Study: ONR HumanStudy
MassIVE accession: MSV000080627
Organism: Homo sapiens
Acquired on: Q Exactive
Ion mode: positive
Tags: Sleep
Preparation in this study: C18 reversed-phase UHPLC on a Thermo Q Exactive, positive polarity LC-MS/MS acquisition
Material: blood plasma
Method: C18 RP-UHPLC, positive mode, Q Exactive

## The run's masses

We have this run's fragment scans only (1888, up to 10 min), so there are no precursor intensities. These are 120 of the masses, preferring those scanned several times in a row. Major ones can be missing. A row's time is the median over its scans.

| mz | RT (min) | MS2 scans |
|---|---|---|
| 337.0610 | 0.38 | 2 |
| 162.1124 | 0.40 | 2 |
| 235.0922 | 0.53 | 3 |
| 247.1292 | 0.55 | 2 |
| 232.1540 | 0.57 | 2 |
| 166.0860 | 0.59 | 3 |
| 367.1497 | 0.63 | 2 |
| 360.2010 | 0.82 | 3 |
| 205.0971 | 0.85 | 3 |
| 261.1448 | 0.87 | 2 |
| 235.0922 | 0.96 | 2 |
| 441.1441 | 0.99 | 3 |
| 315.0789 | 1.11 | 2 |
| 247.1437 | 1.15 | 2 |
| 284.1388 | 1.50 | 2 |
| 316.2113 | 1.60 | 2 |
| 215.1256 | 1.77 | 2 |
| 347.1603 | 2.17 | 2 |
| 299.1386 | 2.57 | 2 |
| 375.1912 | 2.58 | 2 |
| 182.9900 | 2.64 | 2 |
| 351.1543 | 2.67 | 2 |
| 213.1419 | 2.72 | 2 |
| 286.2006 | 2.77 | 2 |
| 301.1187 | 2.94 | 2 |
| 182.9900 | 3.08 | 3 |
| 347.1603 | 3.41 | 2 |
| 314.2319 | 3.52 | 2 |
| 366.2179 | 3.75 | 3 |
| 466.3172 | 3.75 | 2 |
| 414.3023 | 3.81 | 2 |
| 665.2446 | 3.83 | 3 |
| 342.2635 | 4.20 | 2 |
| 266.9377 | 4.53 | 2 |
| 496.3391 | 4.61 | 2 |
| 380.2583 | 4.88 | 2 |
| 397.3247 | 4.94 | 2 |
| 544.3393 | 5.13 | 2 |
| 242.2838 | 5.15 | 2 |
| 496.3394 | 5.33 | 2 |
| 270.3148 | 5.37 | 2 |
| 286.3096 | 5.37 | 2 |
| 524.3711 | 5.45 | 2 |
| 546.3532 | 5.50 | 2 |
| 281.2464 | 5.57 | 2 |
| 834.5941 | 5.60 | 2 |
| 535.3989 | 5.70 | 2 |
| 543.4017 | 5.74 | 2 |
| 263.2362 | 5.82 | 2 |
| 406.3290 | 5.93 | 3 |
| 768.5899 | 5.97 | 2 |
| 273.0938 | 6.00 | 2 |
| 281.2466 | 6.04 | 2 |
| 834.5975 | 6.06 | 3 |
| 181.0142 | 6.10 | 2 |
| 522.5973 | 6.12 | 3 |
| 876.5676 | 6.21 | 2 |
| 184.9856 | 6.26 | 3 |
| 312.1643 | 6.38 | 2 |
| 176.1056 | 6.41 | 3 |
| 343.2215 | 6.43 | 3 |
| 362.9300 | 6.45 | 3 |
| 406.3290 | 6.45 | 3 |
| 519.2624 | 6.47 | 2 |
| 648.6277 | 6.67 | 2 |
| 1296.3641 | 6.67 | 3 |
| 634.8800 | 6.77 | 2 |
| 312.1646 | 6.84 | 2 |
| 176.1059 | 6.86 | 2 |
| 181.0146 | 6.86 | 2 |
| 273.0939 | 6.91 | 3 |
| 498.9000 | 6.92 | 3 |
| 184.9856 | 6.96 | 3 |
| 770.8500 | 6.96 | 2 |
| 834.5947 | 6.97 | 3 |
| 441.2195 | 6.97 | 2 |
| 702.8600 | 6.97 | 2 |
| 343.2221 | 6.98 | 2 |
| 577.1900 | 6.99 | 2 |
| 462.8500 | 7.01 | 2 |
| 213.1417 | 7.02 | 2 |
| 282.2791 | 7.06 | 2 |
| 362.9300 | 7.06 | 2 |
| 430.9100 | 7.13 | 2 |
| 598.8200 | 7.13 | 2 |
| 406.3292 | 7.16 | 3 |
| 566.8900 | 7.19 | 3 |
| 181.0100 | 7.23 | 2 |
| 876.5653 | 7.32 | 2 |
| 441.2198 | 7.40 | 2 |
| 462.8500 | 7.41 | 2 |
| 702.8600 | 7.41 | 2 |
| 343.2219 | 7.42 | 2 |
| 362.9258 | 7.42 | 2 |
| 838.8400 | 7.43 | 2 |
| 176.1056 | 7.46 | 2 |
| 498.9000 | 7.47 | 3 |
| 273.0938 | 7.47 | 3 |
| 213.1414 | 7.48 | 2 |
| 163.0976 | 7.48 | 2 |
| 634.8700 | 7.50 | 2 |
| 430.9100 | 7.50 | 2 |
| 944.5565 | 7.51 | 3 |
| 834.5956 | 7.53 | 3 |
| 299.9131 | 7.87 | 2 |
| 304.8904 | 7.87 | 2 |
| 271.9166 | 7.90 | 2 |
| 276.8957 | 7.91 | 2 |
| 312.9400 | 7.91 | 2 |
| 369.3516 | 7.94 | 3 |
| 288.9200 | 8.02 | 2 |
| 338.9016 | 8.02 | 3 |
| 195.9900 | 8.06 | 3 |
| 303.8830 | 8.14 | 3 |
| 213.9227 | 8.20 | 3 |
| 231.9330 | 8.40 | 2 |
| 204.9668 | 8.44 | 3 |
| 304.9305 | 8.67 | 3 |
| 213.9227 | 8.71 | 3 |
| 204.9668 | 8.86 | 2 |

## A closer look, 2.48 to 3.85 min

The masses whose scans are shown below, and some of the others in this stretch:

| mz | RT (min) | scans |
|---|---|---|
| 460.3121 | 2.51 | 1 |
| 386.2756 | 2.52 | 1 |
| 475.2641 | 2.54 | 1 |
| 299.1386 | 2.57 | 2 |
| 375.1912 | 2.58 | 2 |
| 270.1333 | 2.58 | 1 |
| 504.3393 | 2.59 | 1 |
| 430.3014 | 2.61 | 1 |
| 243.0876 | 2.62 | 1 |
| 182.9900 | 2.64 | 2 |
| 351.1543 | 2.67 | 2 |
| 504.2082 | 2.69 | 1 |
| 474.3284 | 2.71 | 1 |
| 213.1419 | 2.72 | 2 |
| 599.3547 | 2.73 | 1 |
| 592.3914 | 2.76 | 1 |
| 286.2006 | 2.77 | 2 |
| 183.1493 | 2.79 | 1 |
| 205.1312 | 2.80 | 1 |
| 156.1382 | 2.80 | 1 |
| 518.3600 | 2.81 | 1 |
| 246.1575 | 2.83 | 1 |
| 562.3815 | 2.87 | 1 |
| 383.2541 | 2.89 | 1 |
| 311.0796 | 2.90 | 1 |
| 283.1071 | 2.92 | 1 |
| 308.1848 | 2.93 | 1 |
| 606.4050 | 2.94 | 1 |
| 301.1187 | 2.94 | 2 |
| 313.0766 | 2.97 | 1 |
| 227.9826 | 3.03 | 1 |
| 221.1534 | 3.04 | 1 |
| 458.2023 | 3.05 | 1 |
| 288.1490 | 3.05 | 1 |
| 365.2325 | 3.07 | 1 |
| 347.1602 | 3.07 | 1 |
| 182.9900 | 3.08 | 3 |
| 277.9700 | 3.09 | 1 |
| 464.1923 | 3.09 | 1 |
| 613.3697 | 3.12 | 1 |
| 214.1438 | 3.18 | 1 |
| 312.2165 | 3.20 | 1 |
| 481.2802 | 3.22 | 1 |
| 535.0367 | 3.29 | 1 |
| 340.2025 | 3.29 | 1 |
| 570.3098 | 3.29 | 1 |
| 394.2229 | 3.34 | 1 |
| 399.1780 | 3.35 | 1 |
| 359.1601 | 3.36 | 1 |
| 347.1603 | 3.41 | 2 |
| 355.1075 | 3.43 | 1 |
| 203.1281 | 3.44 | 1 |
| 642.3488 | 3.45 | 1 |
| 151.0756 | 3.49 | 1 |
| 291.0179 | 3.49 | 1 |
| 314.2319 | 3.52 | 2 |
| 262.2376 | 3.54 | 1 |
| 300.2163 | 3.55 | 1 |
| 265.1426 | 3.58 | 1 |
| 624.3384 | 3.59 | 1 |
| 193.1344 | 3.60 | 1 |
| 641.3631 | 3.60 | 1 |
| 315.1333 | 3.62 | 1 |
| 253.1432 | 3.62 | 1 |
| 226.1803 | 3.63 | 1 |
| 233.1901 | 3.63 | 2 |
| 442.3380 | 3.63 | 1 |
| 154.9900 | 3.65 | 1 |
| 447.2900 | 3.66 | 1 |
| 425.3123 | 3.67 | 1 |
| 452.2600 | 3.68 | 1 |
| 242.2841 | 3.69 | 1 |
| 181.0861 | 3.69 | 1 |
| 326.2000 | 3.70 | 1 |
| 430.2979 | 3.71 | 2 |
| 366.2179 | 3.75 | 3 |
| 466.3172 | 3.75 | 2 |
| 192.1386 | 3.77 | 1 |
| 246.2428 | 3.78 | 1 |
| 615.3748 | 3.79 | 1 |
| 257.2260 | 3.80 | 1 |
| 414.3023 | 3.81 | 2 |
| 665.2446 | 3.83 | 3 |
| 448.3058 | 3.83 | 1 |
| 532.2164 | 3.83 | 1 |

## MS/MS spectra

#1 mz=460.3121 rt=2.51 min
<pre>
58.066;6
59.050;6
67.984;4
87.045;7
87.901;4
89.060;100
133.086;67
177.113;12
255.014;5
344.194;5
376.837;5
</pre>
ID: C20H46NO10+; most likely C20H42O10 as [M+NH4]+. No structure assigned. Confidence 0.97. Class: Organooxygen compounds.
Peaks:
- 177.113: C8H17O4+
- 133.086: C6H13O3+
- 89.060: C4H9O2+
- 87.045: C4H7O2+
- 59.050: C3H7O+
Possible structures for C20H42O10 [M+NH4]+ (probability):
- OCCOCCOCCOCCOCCCCOCCOCCOCCOCCO (0.48)
- PEG-10EO, CCOCCOCCOCCOCCOCCOCCOCCOCCOCCO (0.08)
- none of these (0.44)

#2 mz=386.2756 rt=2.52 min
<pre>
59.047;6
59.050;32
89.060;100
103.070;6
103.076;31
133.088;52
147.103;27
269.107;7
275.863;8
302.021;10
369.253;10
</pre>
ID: By mass alone: 89.060 C4H9O2+, 59.050 C3H7O+. Often a marker: 89.060 (polyethylene glycol unit); isomers are possible. Formula: undetermined. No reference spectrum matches.

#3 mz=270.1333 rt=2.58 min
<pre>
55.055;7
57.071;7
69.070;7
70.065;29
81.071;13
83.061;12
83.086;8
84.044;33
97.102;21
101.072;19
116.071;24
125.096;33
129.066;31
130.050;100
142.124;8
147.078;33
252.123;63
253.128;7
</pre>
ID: C13H20NO5+; most likely C13H19NO5 as [M+H]+. No structure assigned. Confidence 0.89. Class: Carboxylic acids and derivatives. This scan alone may not settle the call.
Peaks:
- 252.123: C13H18NO4+ (loss of H2O)
- 130.050: C5H8NO3+ (loss of C8H12O2)
- 125.096: C8H13O+ (loss of C5H7NO4)
- 116.071: C5H10NO2+ (loss of C8H10O3)
- 97.102: C7H13+ (loss of C6H7NO5)
- 84.044: C4H6NO+ (loss of C9H14O4)
- 83.086: C6H11+ (loss of C7H9NO5)
- 81.071: C6H9+ (loss of C7H11NO5)
- 70.065: C4H8N+
- 69.070: C5H9+
- 57.071: C4H9+
- 55.055: C4H7+
Possible structures for C13H19NO5 [M+H]+ (probability):
- O=C(O)C1CCCCC1C(=O)N1CCCC1C(=O)O (in silico) (0.16)
- none of these (0.84)

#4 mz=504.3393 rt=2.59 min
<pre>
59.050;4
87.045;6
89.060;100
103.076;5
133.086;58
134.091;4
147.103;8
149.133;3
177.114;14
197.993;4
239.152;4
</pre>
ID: C22H50NO11+; most likely C22H46O11 as [M+NH4]+. No structure assigned. Confidence 0.95. Class: Organooxygen compounds.
Peaks:
- 177.114: C11H15NO+•
- 133.086: C6H13O3+
- 103.076: C5H11O2+
- 89.060: C4H9O2+
- 87.045: C4H7O2+
- 59.050: C3H7O+
Possible structures for C22H46O11 [M+NH4]+ (probability):
- CCOCCOCCOCCOCCOCCOCCOCCOCCOCCOCCO (0.50)
- CCC(O)COCCOCCOCCOCCOCCOCCOCCOCCOCCO (0.04)
- none of these (0.46)

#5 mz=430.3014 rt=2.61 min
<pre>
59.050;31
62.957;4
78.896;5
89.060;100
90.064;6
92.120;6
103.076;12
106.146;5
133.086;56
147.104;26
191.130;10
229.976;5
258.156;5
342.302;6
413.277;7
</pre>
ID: Composition C19H44NO9+; not identified further. Confidence 0.99. Class: Organooxygen compounds.
Peaks:
- 191.130: C12H17NO+•
- 133.086: C6H13O3+
- 103.076: C5H11O2+
- 89.060: C4H9O2+
- 59.050: C3H7O+

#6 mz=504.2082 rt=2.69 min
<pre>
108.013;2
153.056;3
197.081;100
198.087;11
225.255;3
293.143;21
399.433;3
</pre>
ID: Composition C22H34NO12+; not identified further. Confidence 0.99.
Peaks:
- 293.143: C19H19NO2+•
- 197.081: C10H13O4+

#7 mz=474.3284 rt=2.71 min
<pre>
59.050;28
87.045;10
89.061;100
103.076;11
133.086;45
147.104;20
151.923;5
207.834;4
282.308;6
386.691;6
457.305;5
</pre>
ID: C21H48NO10+; most likely C21H44O10 as [M+NH4]+. No structure assigned. Confidence 0.98. Class: Organooxygen compounds.
Peaks:
- 133.086: C6H13O3+
- 103.076: C5H11O2+
- 89.061: C4H9O2+
- 87.045: C4H7O2+
- 59.050: C3H7O+
Possible structures for C21H44O10 [M+NH4]+ (probability):
- CCOCCOCCOCCOCCOCCOCCOCCOCCOCCOC (0.12)
- none of these (0.88)

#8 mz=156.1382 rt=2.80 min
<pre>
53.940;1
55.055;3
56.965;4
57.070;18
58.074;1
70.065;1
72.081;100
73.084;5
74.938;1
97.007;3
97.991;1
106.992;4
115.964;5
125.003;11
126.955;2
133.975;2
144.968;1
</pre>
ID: Composition C9H18NO+; not identified further. Confidence 1.00.
Peaks:
- 72.081: C4H10N+ (loss of C5H8O)
- 57.070: C4H9+ (loss of C5H9NO)

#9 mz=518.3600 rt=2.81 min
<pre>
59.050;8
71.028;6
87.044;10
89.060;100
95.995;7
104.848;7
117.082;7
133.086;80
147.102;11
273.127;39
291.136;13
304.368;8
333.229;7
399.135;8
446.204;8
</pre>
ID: By mass alone: 147.102 C7H15O3+, 133.086 C6H13O3+, 89.060 C4H9O2+, 87.044 C4H7O2+, 59.050 C3H7O+. Often a marker: 133.086 (polyethylene glycol unit), 89.060 (polyethylene glycol unit); isomers are possible. Formula: undetermined. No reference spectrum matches.

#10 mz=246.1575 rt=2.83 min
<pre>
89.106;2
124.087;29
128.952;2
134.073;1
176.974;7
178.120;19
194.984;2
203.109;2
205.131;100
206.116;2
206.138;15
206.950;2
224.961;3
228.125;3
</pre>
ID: Composition C12H21N3NaO+; not identified further. This ion alone may not settle the call. Confidence 0.91.
Peaks:
- 205.131: C10H18N2NaO+ (loss of C2H3N)
- 178.120: C9H17NNaO+ (loss of C3H4N2)
- 124.087: C6H10N3+ (loss of C6H11NaO)

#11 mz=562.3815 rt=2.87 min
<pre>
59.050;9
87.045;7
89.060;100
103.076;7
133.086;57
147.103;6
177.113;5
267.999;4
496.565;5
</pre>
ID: C25H56NO12+; most likely C25H52O12 as [M+NH4]+. No structure assigned. Confidence 0.99.
Peaks:
- 177.113: C8H17O4+
- 133.086: C6H13O3+
- 103.076: C5H11O2+
- 89.060: C4H9O2+
- 87.045: C4H7O2+
- 59.050: C3H7O+
Possible structures for C25H52O12 [M+NH4]+ (probability):
- CC(C)OCCOCCOCCOCCOCCOCCOCCOCCOCCOCCOCCO (0.06)
- CCOCCOCCOCCOCCOCCOCCOCCOCCOCCOCCOCCOC (0.05)
- CC(COCCOCCOCCOCCOCCO)OCC(C)OCC(C)OCCOCCOCCO (in silico) (0.04)
- none of these (0.85)

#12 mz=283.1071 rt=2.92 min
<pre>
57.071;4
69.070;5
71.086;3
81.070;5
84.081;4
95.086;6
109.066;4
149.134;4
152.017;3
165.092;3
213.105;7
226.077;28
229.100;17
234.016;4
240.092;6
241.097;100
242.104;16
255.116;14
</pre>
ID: Composition C16H15N2O3+; not identified further. This ion alone may not settle the call. Confidence 0.91.
Peaks:
- 242.104: C14H14N2O2+•
- 241.097: C14H13N2O2+ (loss of C2H2O)
- 81.070: C6H9+
- 69.070: C5H9+
- 57.071: C4H9+

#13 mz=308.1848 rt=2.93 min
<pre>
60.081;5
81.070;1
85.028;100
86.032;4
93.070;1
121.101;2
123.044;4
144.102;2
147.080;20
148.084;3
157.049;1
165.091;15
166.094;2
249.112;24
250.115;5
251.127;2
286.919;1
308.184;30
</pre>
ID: Composition C17H26NO4+; not identified further. Confidence 1.00.
Peaks:
- 308.184: precursor
- 249.112: C14H17O4+ (loss of C3H9N)
- 165.091: C10H13O2+ (loss of C7H13NO2)
- 147.080: C10H11O+ (loss of C7H15NO3)
- 85.028: C4H5O2+
- 60.081: C3H10N+

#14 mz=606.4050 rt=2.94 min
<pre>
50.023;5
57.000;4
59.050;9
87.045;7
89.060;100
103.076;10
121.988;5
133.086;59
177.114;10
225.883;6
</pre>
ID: C27H60NO13+; most likely C27H56O13 as [M+NH4]+. No structure assigned. Confidence 0.97. Class: Organooxygen compounds.
Peaks:
- 177.114: C11H15NO+•
- 133.086: C6H13O3+
- 103.076: C5H11O2+
- 89.060: C4H9O2+
- 87.045: C4H7O2+
- 59.050: C3H7O+

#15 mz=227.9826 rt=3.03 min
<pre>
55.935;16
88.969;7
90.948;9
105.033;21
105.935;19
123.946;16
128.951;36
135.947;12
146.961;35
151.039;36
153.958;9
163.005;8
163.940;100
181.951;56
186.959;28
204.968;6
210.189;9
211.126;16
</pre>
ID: Likely inorganic or metal-containing ion. Confidence 0.80.

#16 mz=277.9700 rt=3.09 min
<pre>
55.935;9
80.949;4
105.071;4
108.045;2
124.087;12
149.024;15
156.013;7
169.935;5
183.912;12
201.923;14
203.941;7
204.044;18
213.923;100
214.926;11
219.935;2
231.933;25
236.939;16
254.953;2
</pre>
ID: Likely inorganic or metal-containing ion. Confidence 0.80.

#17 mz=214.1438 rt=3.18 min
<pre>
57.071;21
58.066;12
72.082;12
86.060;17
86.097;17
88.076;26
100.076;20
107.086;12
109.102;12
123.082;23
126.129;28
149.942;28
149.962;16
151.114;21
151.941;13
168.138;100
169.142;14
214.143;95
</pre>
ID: C11H20NO3+; most likely C11H19NO3 as [M+H]+. No structure assigned. Confidence 0.95. Class: Carboxylic acids and derivatives.
Peaks:
- 214.143: precursor
- 168.138: C10H18NO+ (loss of CH2O2)
- 109.102: C8H13+ (loss of C3H7NO3)
- 107.086: C8H11+ (loss of C3H9NO3)
- 100.076: C5H10NO+ (loss of C6H10O2)
- 88.076: C4H10NO+ (loss of C7H10O2)
- 86.097: C5H12N+ (loss of C6H8O3)
- 86.060: C4H8NO+ (loss of C7H12O2)
- 72.082: C4H10N+ (loss of C7H10O3)
- 58.066: C3H8N+ (loss of C8H12O3)
- 57.071: C4H9+ (loss of C7H11NO3)

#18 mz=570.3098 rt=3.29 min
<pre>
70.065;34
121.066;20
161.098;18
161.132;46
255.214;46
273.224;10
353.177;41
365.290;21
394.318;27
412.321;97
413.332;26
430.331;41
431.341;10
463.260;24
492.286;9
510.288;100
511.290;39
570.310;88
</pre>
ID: C29H48NO8S+; most likely C29H47NO8S as [M+H]+. No structure assigned. Confidence 0.91. Class: Steroids and steroid derivatives.
Peaks:
- 570.310: precursor
- 510.288: C27H44NO6S+ (loss of C2H4O2)
- 430.331: C27H44NO3+ (loss of C2H4O5S)
- 412.321: C27H42NO2+ (loss of C2H6O6S)
- 365.290: C19H41O6+
- 353.177: C19H29O4S+
- 273.224: C16H33OS+
- 255.214: C16H31S+
- 161.132: C12H17+
- 70.065: C4H8N+

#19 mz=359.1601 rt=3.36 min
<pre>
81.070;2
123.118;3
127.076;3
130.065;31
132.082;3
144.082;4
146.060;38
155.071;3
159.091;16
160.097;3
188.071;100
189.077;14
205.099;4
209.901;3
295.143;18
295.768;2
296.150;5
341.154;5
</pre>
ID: C19H23N2O5+; most likely C19H22N2O5 as [M+H]+. No structure assigned. Confidence 0.80. Class: Carboxylic acids and derivatives.
Peaks:
- 295.143: C18H19N2O2+ (loss of CH2O2 + H2O)
- 188.071: C11H10NO2+ (loss of C8H13NO3)
- 159.091: C10H11N2+
- 146.060: C9H8NO+
- 130.065: C9H8N+
Possible structures for C19H22N2O5 [M+H]+ (probability):
- O=C(O)C(Cc1c[nH]c2ccccc12)NC(=O)C1CCCCC1C(=O)O (in silico) (0.09)
- none of these (0.91)

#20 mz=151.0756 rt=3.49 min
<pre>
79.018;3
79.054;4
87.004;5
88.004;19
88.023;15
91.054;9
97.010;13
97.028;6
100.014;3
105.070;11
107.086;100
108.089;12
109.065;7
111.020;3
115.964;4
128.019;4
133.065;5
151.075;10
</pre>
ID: C9H11O2+; most likely C9H10O2 as [M+H]+. No structure assigned. Confidence 0.98. Class: Benzene and substituted derivatives.
Peaks:
- 151.075: precursor
- 133.065: C9H9O+ (loss of H2O)
- 109.065: C7H9O+ (loss of C2H2O)
- 107.086: C8H11+ (loss of CO2)
- 105.070: C8H9+ (loss of CH2O2)
- 97.028: C5H5O2+ (loss of C4H6)
- 91.054: C7H7+ (loss of C2H4O2)
Possible structures for C9H10O2 [M+H]+ (probability):
- 3,4-Dimethylbenzoic acid, Cc1ccc(C(=O)O)cc1C (0.21)
- 2,3-dimethylbenzoic acid, Cc1cccc(C(=O)O)c1C (0.08)
- 3,5-dimethylbenzoic acid, Cc1cc(C)cc(C(=O)O)c1 (0.08)
- 2,4-dimethylbenzoic acid, Cc1ccc(C(=O)O)c(C)c1 (0.05)
- none of these (0.58)

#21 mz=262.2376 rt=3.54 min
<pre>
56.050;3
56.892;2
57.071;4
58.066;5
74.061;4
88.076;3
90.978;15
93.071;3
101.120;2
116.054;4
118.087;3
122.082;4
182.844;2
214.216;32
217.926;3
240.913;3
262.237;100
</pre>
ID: Composition C14H32NO3+; not identified further. Confidence 0.94. Class: Organonitrogen compounds.
Peaks:
- 262.237: precursor
- 214.216: C13H28NO+ (loss of CH4O2)
- 122.082: C4H12NO3+ (loss of C10H20)
- 93.071: C7H9+
- 88.076: C4H10NO+ (loss of C10H22O2)
- 74.061: C3H8NO+ (loss of C11H24O2)
- 58.066: C3H8N+
- 57.071: C4H9+
- 56.050: C3H6N+
Possible structures for C14H32NO3 [M]+ (probability):
- CCCCCCCCCC[N+](O)(CCO)CCO (in silico) (0.15)
- none of these (0.85)

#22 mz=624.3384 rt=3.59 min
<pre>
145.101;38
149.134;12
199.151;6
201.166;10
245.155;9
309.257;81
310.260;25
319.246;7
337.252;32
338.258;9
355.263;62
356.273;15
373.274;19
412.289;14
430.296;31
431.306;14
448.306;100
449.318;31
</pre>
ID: C32H50NO11+; most likely C32H49NO11 as [M+H]+. No structure assigned. Confidence 0.93. Class: Steroids and steroid derivatives.
Peaks:
- 448.306: C26H42NO5+ (loss of C6H8O6)
- 430.296: C26H40NO4+ (loss of C6H10O7)
- 412.289: C19H42NO8+
- 373.274: C24H37O3+
- 356.273: C24H36O2+•
- 355.263: C24H35O2+
- 337.252: C24H33O+
- 319.246: C17H35O5+
- 309.257: C23H33+
- 145.101: C11H13+

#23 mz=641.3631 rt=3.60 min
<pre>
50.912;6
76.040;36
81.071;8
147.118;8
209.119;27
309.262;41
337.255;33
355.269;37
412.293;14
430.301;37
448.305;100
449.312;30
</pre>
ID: Comes out with scan 22, and together they fit one molecule, C32H49NO11, as [M+H]+ there and [M+NH4]+ here. The ion is then C32H53N2O11+.
Peaks:
- 449.312: C23H45O8+ (loss of C9H8N2O3)
- 448.305: C26H42NO5+ (loss of C6H11NO6)
- 209.119: C15H15N+•
- 81.071: C6H9+
- 76.040: C2H6NO2+
Possible structures for C32H49NO11 [M+NH4]+ (probability):
- CC(CCC(=O)NCC(=O)O)C1CCC2C3CCC4CC(OC(=O)C(O)C(O)C(O)C(O)C=O)CCC4(C)C3CC(=O)C12C (in silico) (0.08)
- CC(CCC(=O)NCC(=O)O)C1CCC2C3CCC4CC(OC5OC(C(=O)O)C(O)C(O)C5O)CCC4(C)C3CC(=O)C12C (in silico) (0.06)
- none of these (0.86)

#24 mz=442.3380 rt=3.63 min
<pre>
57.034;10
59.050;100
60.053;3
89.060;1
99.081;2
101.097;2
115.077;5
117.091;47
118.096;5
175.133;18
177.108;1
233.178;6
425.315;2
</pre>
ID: [M+NH4]+ of C21H44O8, probably PPG (7), CC(O)COC(C)COC(C)COC(C)COC(C)COC(C)COC(C)CO. Confidence 0.86. Class: Organooxygen compounds.
Peaks:
- 175.133: C9H19O3+
- 117.091: C6H13O2+
- 59.050: C3H7O+
- 57.034: C3H5O+
Possible structures for C21H44O8 [M+NH4]+ (probability):
- PPG (7), CC(O)COC(C)COC(C)COC(C)COC(C)COC(C)COC(C)CO (0.86)
- CC(O)COCC(C)OCC(C)OCC(C)OCC(C)OCC(C)OCC(C)O (0.03)
- none of these (0.11)

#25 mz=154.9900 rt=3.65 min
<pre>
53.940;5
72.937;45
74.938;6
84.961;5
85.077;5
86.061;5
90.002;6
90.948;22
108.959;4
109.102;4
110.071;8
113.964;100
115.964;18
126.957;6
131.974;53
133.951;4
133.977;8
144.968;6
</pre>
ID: Likely inorganic or metal-containing ion. This scan alone may not settle the call. Confidence 0.76.

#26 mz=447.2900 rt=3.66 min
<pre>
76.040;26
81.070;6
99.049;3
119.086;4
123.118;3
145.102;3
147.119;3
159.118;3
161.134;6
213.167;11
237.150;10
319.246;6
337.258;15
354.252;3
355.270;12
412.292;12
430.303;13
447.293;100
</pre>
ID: Appears at about the same time as scan 24, and the two masses fit one molecule, C21H44O8, as [M+NH4]+ there and [M+Na]+ here. So this ion is probably C21H44NaO8+.

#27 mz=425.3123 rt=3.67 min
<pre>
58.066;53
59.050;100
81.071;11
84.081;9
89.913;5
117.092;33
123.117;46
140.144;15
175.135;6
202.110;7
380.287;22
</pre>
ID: [M+H]+ of C21H44O8, probably PPG (7), CC(O)COC(C)COC(C)COC(C)COC(C)COC(C)COC(C)CO. Confidence 0.80.
Peaks:
- 123.117: C9H15+
- 81.071: C6H9+
- 59.050: C3H7O+
Possible structures for C21H44O8 [M+H]+ (probability):
- PPG (7), CC(O)COC(C)COC(C)COC(C)COC(C)COC(C)COC(C)CO (0.80)
- none of these (0.20)

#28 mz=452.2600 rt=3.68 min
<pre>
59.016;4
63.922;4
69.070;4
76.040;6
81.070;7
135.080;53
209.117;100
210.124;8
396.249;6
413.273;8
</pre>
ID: By mass alone: 81.070 C6H9+, 76.040 C2H6NO2+. Formula: undetermined. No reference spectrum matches.

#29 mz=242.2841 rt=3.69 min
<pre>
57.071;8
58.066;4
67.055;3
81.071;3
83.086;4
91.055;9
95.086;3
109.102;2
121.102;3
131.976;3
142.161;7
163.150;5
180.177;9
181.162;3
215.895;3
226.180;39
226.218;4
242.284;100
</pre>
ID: Composition C16H36N+; not identified further. This scan alone may not settle the call.

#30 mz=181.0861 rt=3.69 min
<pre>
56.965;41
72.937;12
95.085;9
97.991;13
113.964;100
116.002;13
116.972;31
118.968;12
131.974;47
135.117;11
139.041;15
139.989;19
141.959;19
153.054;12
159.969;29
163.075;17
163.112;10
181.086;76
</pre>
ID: Composition C10H13O3+; not identified further. This scan alone may not settle the call. Some main peaks are unassigned, so the spectrum may be mixed.

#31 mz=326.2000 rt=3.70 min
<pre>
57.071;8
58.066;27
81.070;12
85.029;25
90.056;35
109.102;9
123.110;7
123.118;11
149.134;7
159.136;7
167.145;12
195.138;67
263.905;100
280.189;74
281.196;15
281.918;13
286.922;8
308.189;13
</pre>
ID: Precursor loses H2O to 308.189. By mass alone: 109.102 C8H13+, 90.056 C3H8NO2+, 85.029 C4H5O2+, 81.070 C6H9+, 58.066 C3H8N+, 57.071 C4H9+. Formula: undetermined. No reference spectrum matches.

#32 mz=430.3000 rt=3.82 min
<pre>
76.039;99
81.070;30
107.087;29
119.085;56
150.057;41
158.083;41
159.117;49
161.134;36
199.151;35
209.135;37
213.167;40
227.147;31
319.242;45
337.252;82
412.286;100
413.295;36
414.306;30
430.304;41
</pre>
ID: By mass alone: 159.117 C12H15+, 119.085 C9H11+, 81.070 C6H9+, 76.039 C2H6NO2+. Formula: undetermined. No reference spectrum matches.

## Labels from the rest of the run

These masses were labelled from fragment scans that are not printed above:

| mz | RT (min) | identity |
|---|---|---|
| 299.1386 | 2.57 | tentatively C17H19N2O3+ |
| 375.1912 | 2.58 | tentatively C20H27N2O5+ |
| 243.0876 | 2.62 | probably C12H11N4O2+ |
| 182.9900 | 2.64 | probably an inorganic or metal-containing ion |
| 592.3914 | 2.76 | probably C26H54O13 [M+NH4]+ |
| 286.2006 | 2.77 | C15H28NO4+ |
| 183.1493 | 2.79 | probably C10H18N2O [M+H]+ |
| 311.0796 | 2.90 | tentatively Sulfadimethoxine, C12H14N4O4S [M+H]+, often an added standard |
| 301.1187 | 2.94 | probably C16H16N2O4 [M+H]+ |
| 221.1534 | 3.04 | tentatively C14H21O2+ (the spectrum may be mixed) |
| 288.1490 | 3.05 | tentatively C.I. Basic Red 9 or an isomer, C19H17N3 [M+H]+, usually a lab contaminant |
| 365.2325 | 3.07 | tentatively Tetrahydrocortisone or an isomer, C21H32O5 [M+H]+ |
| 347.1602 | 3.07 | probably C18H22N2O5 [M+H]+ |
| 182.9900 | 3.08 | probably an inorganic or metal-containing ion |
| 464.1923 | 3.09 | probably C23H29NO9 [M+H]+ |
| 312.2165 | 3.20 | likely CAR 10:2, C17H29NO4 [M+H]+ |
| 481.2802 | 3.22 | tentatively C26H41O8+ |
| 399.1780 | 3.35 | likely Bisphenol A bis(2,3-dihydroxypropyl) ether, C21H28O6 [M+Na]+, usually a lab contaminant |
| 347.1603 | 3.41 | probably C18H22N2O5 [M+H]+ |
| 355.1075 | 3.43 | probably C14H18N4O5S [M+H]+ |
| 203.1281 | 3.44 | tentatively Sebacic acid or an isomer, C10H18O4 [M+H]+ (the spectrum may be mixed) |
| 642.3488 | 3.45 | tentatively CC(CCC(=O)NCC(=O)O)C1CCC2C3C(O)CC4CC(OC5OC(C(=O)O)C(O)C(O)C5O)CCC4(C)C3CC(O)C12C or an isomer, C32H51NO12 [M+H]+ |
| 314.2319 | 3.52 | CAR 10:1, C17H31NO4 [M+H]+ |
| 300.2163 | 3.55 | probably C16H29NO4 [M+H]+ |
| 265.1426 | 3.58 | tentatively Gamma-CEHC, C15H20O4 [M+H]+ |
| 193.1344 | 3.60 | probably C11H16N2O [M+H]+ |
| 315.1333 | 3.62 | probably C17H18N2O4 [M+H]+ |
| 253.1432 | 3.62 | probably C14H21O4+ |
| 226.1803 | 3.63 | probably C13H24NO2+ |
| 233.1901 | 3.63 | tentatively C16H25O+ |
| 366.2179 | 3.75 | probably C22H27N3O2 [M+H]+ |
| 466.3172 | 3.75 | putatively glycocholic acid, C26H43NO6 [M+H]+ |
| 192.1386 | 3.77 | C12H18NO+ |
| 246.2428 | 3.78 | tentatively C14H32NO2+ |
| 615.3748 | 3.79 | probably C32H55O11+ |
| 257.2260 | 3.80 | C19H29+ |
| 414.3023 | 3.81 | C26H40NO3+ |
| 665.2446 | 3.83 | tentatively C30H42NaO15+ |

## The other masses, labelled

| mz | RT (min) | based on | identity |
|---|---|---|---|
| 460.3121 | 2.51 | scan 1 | probably C20H42O10 [M+NH4]+ |
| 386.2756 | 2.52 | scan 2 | no label |
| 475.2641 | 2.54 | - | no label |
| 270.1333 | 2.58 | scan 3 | probably C13H19NO5 [M+H]+ |
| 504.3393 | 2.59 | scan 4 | probably C22H46O11 [M+NH4]+ |
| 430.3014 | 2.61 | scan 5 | C19H44NO9+ |
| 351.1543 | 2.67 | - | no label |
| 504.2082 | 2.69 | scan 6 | C22H34NO12+ |
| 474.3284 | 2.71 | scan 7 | probably C21H44O10 [M+NH4]+ |
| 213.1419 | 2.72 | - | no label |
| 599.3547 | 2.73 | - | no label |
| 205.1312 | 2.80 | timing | probably [M+Na]+ of the molecule that gives 183.1493 (C10H18N2O) |
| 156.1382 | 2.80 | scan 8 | C9H18NO+ |
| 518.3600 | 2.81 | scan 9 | no label |
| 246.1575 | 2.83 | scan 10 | probably C12H21N3NaO+ |
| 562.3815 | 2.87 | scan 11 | probably C25H52O12 [M+NH4]+ |
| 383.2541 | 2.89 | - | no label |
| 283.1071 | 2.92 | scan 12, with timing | probably [M+H-H2O]+ of the molecule that gives 301.1187 (C16H16N2O4) |
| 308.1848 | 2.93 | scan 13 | C17H26NO4+ |
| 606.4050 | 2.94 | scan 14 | probably C27H56O13 [M+NH4]+ |
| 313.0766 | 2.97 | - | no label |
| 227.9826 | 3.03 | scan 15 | probably an inorganic or metal-containing ion |
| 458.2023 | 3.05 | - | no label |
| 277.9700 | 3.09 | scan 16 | probably an inorganic or metal-containing ion |
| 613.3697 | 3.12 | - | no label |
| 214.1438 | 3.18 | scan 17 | probably C11H19NO3 [M+H]+ |
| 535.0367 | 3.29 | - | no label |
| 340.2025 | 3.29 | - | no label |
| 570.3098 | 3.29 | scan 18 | probably C29H47NO8S [M+H]+ |
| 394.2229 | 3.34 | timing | probably [M+NH4]+ of the molecule that gives 399.1780 (likely Bisphenol A bis(2,3-dihydroxypropyl) ether), usually a lab contaminant |
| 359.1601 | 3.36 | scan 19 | probably C19H22N2O5 [M+H]+ |
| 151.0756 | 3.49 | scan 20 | probably C9H10O2 [M+H]+ |
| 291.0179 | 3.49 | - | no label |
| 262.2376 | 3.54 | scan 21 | C14H32NO3+ |
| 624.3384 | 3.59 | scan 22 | probably C32H49NO11 [M+H]+ |
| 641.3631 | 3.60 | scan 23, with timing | probably [M+NH4]+ of the molecule that gives 624.3384 (C32H49NO11) |
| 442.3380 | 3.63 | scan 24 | likely PPG (7), C21H44O8 [M+NH4]+, usually a lab contaminant |
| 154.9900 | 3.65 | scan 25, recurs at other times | probably an inorganic or metal-containing ion (perhaps background, or a peak's tail) |
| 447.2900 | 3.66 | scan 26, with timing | probably [M+Na]+ of the molecule that gives 442.3380 (likely PPG (7)), usually a lab contaminant |
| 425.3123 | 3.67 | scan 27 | likely PPG (7), C21H44O8 [M+H]+, usually a lab contaminant |
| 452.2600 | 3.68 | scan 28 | no label |
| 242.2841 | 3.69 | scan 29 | probably C16H36N+ |
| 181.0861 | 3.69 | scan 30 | probably C10H13O3+ (the spectrum may be mixed) |
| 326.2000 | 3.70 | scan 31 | no label |
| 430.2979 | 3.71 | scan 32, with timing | probably [M+H-2H2O]+ of the molecule that gives 466.3172 (putatively glycocholic acid) |
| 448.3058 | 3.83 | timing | probably [M+H-H2O]+ of the molecule that gives 466.3172 (putatively glycocholic acid) |
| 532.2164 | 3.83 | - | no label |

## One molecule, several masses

- At 2.79 min, 2 masses probably come from one molecule, C10H18N2O: 183.1493 [M+H]+ and 205.1312 [M+Na]+.
- At 2.94 min, 2 masses probably come from one molecule, C16H16N2O4: 301.1187 [M+H]+ and 283.1071 [M+H-H2O]+.
- At 3.35 min, 2 masses probably come from one molecule, likely Bisphenol A bis(2,3-dihydroxypropyl) ether (C21H28O6), usually a lab contaminant: 399.1780 [M+Na]+ and 394.2229 [M+NH4]+.
- At 3.59 min, 2 masses probably come from one molecule, C32H49NO11: 624.3384 [M+H]+ and 641.3631 [M+NH4]+.
- At 3.63 min, 2 masses probably come from one molecule, likely PPG (7) (C21H44O8), usually a lab contaminant: 442.3380 [M+NH4]+ and 447.2900 [M+Na]+.
- At 3.75 min, 3 masses probably come from one molecule, putatively glycocholic acid (C26H43NO6): 466.3172 [M+H]+, 448.3058 [M+H-H2O]+ and 430.2979 [M+H-2H2O]+.